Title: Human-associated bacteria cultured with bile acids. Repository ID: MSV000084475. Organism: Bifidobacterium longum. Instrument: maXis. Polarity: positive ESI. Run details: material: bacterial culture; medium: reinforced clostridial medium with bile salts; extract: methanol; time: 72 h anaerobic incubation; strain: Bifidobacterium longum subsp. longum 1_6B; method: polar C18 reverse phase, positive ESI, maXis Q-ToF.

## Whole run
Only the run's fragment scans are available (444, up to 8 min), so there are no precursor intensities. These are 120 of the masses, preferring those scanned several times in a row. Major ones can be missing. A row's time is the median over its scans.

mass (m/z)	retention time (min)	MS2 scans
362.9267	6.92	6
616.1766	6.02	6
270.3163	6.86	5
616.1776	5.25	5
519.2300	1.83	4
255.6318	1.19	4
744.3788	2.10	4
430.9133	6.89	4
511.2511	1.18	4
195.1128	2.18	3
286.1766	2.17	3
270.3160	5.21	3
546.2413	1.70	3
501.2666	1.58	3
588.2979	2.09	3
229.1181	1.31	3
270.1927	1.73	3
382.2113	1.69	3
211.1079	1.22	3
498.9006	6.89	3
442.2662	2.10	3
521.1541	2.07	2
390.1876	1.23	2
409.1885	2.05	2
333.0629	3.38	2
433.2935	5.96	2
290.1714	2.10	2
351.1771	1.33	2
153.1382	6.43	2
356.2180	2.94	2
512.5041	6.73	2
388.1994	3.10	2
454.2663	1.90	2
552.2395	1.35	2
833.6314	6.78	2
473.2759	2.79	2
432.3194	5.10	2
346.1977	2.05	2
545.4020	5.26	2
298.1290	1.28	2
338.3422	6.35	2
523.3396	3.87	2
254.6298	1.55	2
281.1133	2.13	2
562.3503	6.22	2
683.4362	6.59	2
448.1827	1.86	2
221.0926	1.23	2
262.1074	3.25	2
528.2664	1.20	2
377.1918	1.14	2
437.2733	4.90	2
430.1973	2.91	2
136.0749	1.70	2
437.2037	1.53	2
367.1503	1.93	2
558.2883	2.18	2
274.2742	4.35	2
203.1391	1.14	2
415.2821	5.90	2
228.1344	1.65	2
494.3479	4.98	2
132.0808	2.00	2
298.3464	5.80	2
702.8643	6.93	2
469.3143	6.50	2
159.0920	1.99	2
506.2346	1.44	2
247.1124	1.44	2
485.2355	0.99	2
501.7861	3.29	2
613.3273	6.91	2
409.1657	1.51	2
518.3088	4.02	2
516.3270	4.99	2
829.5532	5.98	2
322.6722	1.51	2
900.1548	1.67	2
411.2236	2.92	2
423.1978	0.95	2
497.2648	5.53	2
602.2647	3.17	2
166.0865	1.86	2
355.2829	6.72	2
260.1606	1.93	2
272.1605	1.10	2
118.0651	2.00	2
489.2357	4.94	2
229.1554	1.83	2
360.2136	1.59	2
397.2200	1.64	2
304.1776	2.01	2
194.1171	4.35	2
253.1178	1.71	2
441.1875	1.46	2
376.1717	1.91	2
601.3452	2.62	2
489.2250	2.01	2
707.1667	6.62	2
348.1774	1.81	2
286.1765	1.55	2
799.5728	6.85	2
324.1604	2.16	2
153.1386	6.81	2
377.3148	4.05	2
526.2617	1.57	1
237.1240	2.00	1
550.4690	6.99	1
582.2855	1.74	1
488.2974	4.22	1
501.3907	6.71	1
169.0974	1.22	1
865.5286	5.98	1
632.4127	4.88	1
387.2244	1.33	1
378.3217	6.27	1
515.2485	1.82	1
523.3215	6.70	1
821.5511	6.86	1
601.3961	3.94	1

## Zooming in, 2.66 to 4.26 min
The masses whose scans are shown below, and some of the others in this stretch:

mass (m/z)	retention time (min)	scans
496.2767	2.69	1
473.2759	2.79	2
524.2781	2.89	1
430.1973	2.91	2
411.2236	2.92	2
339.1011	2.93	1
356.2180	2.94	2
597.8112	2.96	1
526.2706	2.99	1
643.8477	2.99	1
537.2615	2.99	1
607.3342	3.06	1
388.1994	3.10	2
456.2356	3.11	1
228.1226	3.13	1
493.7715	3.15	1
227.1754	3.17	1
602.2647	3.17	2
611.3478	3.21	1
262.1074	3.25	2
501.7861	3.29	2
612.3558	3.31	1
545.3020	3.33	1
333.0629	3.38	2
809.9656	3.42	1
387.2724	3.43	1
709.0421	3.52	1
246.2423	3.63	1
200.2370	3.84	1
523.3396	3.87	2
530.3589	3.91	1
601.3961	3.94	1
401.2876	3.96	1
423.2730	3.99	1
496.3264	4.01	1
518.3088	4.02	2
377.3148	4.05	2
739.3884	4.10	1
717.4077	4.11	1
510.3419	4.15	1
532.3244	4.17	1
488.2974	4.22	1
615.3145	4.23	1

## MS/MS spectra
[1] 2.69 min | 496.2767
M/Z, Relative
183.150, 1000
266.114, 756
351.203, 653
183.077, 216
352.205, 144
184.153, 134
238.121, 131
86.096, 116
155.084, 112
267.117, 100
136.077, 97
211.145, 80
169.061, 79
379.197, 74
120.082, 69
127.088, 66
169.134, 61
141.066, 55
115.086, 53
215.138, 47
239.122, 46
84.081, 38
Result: C23H38N5O7+; most likely C23H37N5O7 as [M+H]+. No structure assigned.
Structure candidates for C23H37N5O7 [M+H]+, most likely first: 0.15 CCC(C)C(NC(=O)C1CCCN1C(=O)CNC(=O)C1CCC(=O)N1)C(=O)NC(C(=O)O)C(C)C (in silico); 0.04 CC(C)CC(NC(=O)C1CCCN1C(=O)CNC(=O)C1CCC(=O)N1)C(=O)NC(C(=O)O)C(C)C (in silico); 0.81 not listed
Annotated peaks: 379.197 C18H27N4O5+; 351.203 C17H27N4O4+; 266.114 C12H16N3O4+; 211.145 C11H19N2O2+; 183.150 C10H19N2O+; 183.077 C8H11N2O3+; 169.134 C9H17N2O+; 169.061 C7H9N2O3+; 141.066 C6H9N2O2+; 136.077 C8H10NO+; 115.086 C5H11N2O+; 86.096 C5H12N+

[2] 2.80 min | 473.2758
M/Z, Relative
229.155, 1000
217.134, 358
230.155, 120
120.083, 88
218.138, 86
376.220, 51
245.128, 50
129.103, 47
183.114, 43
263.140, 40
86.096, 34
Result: C25H37N4O5+; most likely C25H36N4O5 as [M+H]+. No structure assigned. Likely class: Polypeptides.
Structure candidates for C25H36N4O5 [M+H]+, most likely first: 0.19 CCC(C)C(NC(=O)C1CCCN1C(=O)C(Cc1ccccc1)NC(=O)C1CCCN1)C(=O)O (in silico); 0.03 CC(C)CC(NC(=O)C1CCCN1C(=O)C(Cc1ccccc1)NC(=O)C1CCCN1)C(=O)O (in silico); 0.78 not listed
Annotated peaks: 263.140 C14H19N2O3+; 245.128 C14H17N2O2+; 230.155 C15H20NO+; 229.155 C11H21N2O3+; 217.134 C13H17N2O+; 183.114 C9H15N2O2+; 129.103 C6H13N2O+

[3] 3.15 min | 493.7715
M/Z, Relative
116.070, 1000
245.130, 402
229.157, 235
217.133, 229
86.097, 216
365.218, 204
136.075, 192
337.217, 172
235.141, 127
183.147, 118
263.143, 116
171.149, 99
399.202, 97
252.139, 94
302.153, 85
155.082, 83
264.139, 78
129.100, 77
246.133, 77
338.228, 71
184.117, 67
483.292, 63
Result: Low-mass fragments fit 116.070 C5H10NO2+, 86.097 C5H12N+. Often a marker: 86.097 (leucine or isoleucine immonium); isomers are possible. No formula scored well. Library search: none.

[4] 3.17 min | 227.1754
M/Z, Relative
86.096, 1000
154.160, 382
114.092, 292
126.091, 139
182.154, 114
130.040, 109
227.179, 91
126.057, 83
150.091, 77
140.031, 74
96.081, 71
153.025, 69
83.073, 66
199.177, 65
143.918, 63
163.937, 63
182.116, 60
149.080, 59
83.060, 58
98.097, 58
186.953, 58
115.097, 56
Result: Ion formula C12H23N2O2+; adduct and structure open. Likely class: Carboxylic acids and derivatives.
Structure candidates for C12H22N2O2 [M+H]+, most likely first: 0.07 Cyclo(L-leucyl-leucyl), CC(C)CC1NC(=O)C(CC(C)C)NC1=O; 0.06 Cyclo-(Leu-Ile), CCC(C)C1N=C(O)C(CC(C)C)N=C1O; 0.87 not listed
Annotated peaks: 182.154 C11H20NO+ loss of CH3NO; 154.160 C10H20N+ loss of C2H3NO2; 150.091 C9H12NO+; 126.091 C7H12NO+; 114.092 C6H12NO+; 96.081 C6H10N+; 86.096 C5H12N+; 83.060 C4H7N2+

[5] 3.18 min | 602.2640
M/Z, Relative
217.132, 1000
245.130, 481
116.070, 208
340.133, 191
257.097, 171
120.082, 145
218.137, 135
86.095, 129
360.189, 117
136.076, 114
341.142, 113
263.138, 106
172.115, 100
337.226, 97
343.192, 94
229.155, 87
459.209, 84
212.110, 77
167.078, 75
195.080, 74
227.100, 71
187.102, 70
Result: C29H40N5O7S+; most likely C29H39N5O7S as [M+H]+. No structure assigned. A better scan would help confirm this.
Structure candidates for C29H39N5O7S [M+H]+, most likely first: 0.18 CSCCC(NC(=O)C1CCC(=O)N1)C(=O)N1CCCC1C(=O)NC(Cc1ccccc1)C(=O)N1CCCC1C(=O)O (in silico); 0.82 not listed
Annotated peaks: 360.189 C14H26N5O6+; 340.133 C15H22N3O4S+; 257.097 C19H13O+; 229.155 C11H21N2O3+; 212.110 C11H18NOS+; 172.115 C9H18NS+; 136.076 C8H10NO+; 116.070 C5H10NO2+

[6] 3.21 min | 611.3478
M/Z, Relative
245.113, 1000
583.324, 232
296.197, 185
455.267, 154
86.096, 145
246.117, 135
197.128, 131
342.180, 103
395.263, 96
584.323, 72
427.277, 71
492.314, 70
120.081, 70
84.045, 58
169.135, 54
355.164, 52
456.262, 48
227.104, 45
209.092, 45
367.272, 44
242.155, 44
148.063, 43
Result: Low-mass fragments fit 120.081 C8H10N+, 86.096 C5H12N+, 84.045 C4H6NO+. No formula scored well. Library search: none.

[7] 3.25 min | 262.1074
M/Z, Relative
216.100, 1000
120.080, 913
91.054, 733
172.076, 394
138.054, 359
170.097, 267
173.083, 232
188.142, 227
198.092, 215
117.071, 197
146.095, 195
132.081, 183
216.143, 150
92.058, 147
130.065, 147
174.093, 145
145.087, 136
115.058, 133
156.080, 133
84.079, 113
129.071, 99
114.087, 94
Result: C14H16NO4+; most likely C14H15NO4 as [M+H]+. No structure assigned.
Annotated peaks: 198.092 C13H12NO+ loss of CH2O2 + H2O; 173.083 C11H11NO+•; 172.076 C11H10NO+ loss of C3H6O3; 170.097 C12H12N+ loss of C2H4O4; 138.054 C7H8NO2+; 132.081 C9H10N+; 130.065 C9H8N+; 120.080 C8H10N+; 117.071 C9H9+; 91.054 C7H7+

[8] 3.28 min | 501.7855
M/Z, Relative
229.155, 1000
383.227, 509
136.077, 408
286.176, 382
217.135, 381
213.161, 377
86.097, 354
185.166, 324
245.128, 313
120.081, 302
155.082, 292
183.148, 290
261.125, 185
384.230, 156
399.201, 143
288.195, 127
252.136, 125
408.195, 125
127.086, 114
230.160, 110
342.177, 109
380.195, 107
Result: Low-mass fragments fit 136.077 C8H10NO+, 120.081 C8H10N+, 86.097 C5H12N+. Often a marker: 136.077 (tyrosine immonium), 120.081 (phenylalanine immonium), 86.097 (leucine or isoleucine immonium); isomers are possible. No formula scored well. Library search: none.

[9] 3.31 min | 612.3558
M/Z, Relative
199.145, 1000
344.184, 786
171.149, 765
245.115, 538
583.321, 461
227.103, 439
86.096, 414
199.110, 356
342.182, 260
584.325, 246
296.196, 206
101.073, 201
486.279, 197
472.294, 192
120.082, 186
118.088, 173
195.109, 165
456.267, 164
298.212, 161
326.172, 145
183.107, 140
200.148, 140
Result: Neutral losses: C2H4 to 584.325. Low-mass fragments fit 86.096 C5H12N+. Often a marker: 86.096 (leucine or isoleucine immonium); isomers are possible. No formula scored well. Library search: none.

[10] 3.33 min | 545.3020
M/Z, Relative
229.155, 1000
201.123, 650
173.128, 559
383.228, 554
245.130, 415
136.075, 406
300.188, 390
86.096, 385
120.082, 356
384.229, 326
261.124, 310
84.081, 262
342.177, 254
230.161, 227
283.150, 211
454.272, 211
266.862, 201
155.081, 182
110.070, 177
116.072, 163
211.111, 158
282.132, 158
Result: Low-mass fragments fit 120.082 C8H10N+, 86.096 C5H12N+, 84.081 C5H10N+. Often a marker: 120.082 (phenylalanine immonium), 86.096 (leucine or isoleucine immonium), 84.081 (lysine or pipecolate immonium); isomers are possible. No formula scored well. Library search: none.

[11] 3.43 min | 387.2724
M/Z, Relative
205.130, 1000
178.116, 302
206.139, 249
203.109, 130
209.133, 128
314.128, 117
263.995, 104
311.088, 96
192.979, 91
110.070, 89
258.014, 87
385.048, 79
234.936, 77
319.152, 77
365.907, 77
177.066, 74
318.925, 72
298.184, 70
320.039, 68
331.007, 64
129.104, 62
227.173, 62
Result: Ion formula C20H36N4NaO2+; adduct and structure open. A better scan would help confirm this.
Annotated peaks: 227.173 C10H24N2NaO2+; 209.133 C16H17+; 205.130 C10H18N2NaO+; 177.066 C9H9N2O2+; 110.070 C3H9N3Na+

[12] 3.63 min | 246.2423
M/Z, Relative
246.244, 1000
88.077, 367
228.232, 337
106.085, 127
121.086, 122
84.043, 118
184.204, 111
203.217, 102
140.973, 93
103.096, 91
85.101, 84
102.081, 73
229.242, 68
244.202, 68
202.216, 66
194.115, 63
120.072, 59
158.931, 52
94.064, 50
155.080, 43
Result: Ion formula C14H32NO2+; adduct and structure open.

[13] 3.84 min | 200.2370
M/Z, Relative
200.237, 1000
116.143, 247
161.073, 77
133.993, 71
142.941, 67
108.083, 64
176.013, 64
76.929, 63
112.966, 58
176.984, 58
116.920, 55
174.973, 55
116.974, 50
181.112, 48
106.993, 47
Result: Best ion formula, uncertain: C13H30N+.

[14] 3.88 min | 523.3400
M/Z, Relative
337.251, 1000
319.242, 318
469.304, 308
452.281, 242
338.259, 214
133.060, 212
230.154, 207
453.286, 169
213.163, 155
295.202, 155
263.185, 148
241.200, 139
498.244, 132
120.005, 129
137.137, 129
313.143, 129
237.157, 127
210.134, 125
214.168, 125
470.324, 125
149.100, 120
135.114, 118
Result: Best ion formula, uncertain: C28H47N2O7+.

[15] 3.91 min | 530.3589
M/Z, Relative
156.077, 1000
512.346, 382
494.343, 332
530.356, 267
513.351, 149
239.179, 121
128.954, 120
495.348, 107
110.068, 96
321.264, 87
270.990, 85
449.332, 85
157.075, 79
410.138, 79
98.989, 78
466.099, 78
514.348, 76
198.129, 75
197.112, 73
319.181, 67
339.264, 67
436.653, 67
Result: C30H48N3O5+; most likely C30H47N3O5 as [M+H]+. No structure assigned. Likely class: Steroids and steroid derivatives.
Structure candidates for C30H47N3O5 [M+H]+, most likely first: 0.06 His-DCA, CC(CCC(=O)NC(Cc1cnc[nH]1)C(=O)O)C1CCC2C3CCC4CC(O)CCC4(C)C3CC(O)C12C; 0.04 His-CDCA, CC(CCC(=O)NC(Cc1cnc[nH]1)C(=O)O)C1CCC2C3C(O)CC4CC(O)CCC4(C)C3CCC12C; 0.90 not listed
Annotated peaks: 530.356 C30H48N3O5+ (precursor); 512.346 C30H46N3O4+ loss of H2O; 339.264 C19H35N2O3+; 321.264 C17H37O5+; 239.179 C18H23+; 198.129 C14H16N+; 197.112 C6H17N2O5+; 156.077 C6H10N3O2+

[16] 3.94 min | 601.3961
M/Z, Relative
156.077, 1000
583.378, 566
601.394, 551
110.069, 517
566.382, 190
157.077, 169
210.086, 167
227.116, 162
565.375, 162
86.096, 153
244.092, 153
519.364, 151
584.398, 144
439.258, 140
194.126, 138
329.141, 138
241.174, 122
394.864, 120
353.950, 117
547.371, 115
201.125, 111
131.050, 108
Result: C33H53N4O6+; most likely C33H52N4O6 as [M+H]+. No structure assigned. Likely class: Steroids and steroid derivatives.
Annotated peaks: 601.394 C33H53N4O6+ (precursor); 566.382 C33H50N4O4+•; 565.375 C33H49N4O4+ loss of 2 H2O; 547.371 C31H51N2O6+ loss of C2H2N2; 519.364 C29H49N3O5+•; 439.258 C26H35N2O4+; 244.092 C9H14N3O5+; 227.116 C11H17NO4+•; 201.125 C12H15N3+•; 156.077 C6H10N3O2+; 131.050 C9H7O+; 86.096 C5H12N+

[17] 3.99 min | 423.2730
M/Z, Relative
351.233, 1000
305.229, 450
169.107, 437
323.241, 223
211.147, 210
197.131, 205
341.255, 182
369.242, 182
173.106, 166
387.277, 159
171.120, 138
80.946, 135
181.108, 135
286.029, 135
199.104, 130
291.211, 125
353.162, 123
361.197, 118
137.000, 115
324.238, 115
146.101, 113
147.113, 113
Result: Neutral losses: 3 H2O to 369.242. Low-mass fragments fit 147.113 C6H15N2O2+. No formula scored well. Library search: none.

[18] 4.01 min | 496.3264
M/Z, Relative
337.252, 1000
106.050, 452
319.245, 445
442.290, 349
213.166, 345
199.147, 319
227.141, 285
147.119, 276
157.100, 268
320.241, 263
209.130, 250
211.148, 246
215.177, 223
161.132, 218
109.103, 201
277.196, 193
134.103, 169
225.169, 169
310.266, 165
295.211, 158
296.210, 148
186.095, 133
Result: [M+H]+ of C27H45NO7; a weak lead is Ser-CA, CC(CCC(=O)NC(CO)C(=O)O)C1CCC2C3C(O)CC4CC(O)CCC4(C)C3CC(O)C12C or something close to it.

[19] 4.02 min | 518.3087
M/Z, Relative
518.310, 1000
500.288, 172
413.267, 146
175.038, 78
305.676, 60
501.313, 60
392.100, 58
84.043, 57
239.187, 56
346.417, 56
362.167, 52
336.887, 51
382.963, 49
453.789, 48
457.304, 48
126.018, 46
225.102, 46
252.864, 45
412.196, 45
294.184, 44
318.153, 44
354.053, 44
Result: Comes out with scan 18, and the two masses fit one molecule, C27H45NO7, as [M+H]+ there and [M+Na]+ here. That would make the ion C27H45NNaO7+.

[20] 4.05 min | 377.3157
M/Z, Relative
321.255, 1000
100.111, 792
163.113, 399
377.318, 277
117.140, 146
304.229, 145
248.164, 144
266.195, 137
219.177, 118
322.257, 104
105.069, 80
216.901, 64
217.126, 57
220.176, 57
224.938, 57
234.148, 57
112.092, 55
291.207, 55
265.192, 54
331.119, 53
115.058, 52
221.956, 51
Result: Likely CC(C)(C)c1cc(CCC(=O)NCCCCCCN)cc(C(C)(C)C)c1O (C23H40N2O2, [M+H]+). Likely class: Benzene and substituted derivatives.
Structure candidates for C23H40N2O2 [M+H]+, most likely first: 0.75 CC(C)(C)c1cc(CCC(=O)NCCCCCCN)cc(C(C)(C)C)c1O; 0.25 not listed
Annotated peaks: 377.318 C23H41N2O2+ (precursor); 321.255 C19H33N2O2+ from *c1cc(CCC(=O)NCCCCCCN)cc(C(C)(C)C)c1O; 304.229 C19H30NO2+ from *CCNC(=O)CCc1cc(C(C)(C)C)c(O)c(C(C)(C)C)c1; 291.207 C17H27N2O2+ loss of C6H14; 265.192 C15H25N2O2+; 248.164 C15H22NO2+; 234.148 C14H20NO2+; 117.140 C6H17N2+ from *NCCCCCCN; 105.069 C8H9+; 100.111 C6H14N+ from *CCCCCCN

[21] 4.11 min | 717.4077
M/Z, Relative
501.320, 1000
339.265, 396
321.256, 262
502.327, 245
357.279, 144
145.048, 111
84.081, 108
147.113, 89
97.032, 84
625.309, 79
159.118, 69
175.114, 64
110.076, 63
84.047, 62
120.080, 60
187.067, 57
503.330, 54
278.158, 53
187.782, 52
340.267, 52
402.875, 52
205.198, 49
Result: Low-mass fragments fit 147.113 C6H15N2O2+, 84.081 C5H10N+. No formula scored well. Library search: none.

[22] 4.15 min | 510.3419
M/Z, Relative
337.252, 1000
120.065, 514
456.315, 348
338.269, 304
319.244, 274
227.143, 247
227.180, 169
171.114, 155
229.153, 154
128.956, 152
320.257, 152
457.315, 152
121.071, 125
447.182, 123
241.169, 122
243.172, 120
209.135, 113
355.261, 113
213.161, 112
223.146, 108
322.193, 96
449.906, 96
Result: Ion formula C28H48NO7+; adduct and structure open. Some main peaks are unassigned, so the spectrum may be mixed.

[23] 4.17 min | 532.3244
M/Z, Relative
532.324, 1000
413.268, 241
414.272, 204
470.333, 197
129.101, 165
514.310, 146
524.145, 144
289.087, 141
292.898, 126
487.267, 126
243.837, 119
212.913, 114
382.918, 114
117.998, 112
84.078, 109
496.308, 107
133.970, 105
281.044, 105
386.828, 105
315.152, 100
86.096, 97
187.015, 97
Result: Best ion formula, uncertain: C28H47NNaO7+.

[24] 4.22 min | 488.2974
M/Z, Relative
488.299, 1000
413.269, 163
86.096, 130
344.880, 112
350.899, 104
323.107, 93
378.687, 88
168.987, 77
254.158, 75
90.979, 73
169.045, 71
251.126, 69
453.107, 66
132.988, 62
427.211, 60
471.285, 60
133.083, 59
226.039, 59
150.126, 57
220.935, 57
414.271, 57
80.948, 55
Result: Ion formula C26H43NNaO6+; adduct and structure open. A better scan would help confirm this.

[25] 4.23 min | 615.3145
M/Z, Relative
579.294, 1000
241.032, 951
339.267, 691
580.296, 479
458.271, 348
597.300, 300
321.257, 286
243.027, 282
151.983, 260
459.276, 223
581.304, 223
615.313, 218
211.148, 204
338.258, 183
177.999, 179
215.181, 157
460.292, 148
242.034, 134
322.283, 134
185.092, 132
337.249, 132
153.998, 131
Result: C30H51N2O7S2+; most likely C30H50N2O7S2 as [M+H]+. No structure assigned. Likely class: Steroids and steroid derivatives. A better scan would help confirm this.
Structure candidates for C30H50N2O7S2 [M+H]+, most likely first: 0.19 CC(CCC(=O)NC(CSSCC(N)C(=O)O)C(=O)O)C1CCC2C3CCC4CC(O)CCC4(C)C3CC(O)C12C (in silico); 0.81 not listed
Annotated peaks: 615.313 C30H51N2O7S2+ (precursor); 597.300 C30H49N2O6S2+ loss of H2O; 579.294 C30H47N2O5S2+ loss of 2 H2O; 460.292 C24H46NO3S2+; 458.271 C27H40NO3S+; 339.267 C24H35O+; 338.258 C19H34N2O3+•; 337.249 C19H33N2O3+; 211.148 C16H19+; 185.092 C8H13N2O3+; 153.998 C2H4NO7+

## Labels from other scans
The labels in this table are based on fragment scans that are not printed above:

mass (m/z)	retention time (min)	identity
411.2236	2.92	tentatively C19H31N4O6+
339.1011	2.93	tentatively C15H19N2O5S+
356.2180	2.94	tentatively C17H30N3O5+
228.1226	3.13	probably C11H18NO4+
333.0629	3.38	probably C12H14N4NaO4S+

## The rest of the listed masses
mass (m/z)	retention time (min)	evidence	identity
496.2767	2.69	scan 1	probably C23H37N5O7 [M+H]+
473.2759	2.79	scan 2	probably C25H36N4O5 [M+H]+
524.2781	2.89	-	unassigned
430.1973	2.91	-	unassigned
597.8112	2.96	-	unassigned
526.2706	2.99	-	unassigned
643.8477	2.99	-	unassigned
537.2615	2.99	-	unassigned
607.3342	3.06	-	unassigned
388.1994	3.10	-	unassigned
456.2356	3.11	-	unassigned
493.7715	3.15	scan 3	unassigned
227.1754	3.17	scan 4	C12H23N2O2+
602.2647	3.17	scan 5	probably C29H39N5O7S [M+H]+
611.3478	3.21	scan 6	unassigned
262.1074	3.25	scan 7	probably C14H15NO4 [M+H]+
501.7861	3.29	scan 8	unassigned
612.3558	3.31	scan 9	unassigned
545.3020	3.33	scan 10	unassigned
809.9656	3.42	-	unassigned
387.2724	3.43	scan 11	probably C20H36N4NaO2+
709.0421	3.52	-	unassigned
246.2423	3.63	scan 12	probably C14H32NO2+
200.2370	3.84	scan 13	tentatively C13H30N+
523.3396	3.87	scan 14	tentatively C28H47N2O7+
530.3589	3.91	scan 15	probably C30H47N3O5 [M+H]+
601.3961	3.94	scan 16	probably C33H52N4O6 [M+H]+
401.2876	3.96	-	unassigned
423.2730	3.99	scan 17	unassigned
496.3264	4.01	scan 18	tentatively Ser-CA or an isomer, C27H45NO7 [M+H]+
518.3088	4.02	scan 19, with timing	probably [M+Na]+ of the molecule that gives 496.3264 (tentatively Ser-CA or an isomer)
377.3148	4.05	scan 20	likely CC(C)(C)c1cc(CCC(=O)NCCCCCCN)cc(C(C)(C)C)c1O, C23H40N2O2 [M+H]+, usually a lab contaminant
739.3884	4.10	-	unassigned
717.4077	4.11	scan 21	unassigned
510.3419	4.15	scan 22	probably C28H48NO7+ (the spectrum may be mixed)
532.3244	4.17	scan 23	tentatively C28H47NNaO7+
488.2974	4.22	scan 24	probably C26H43NNaO6+
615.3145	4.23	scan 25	probably C30H50N2O7S2 [M+H]+

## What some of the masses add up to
- At 4.01 min, 2 masses probably come from one molecule, tentatively Ser-CA or an isomer (C27H45NO7): 496.3264 [M+H]+ and 518.3088 [M+Na]+.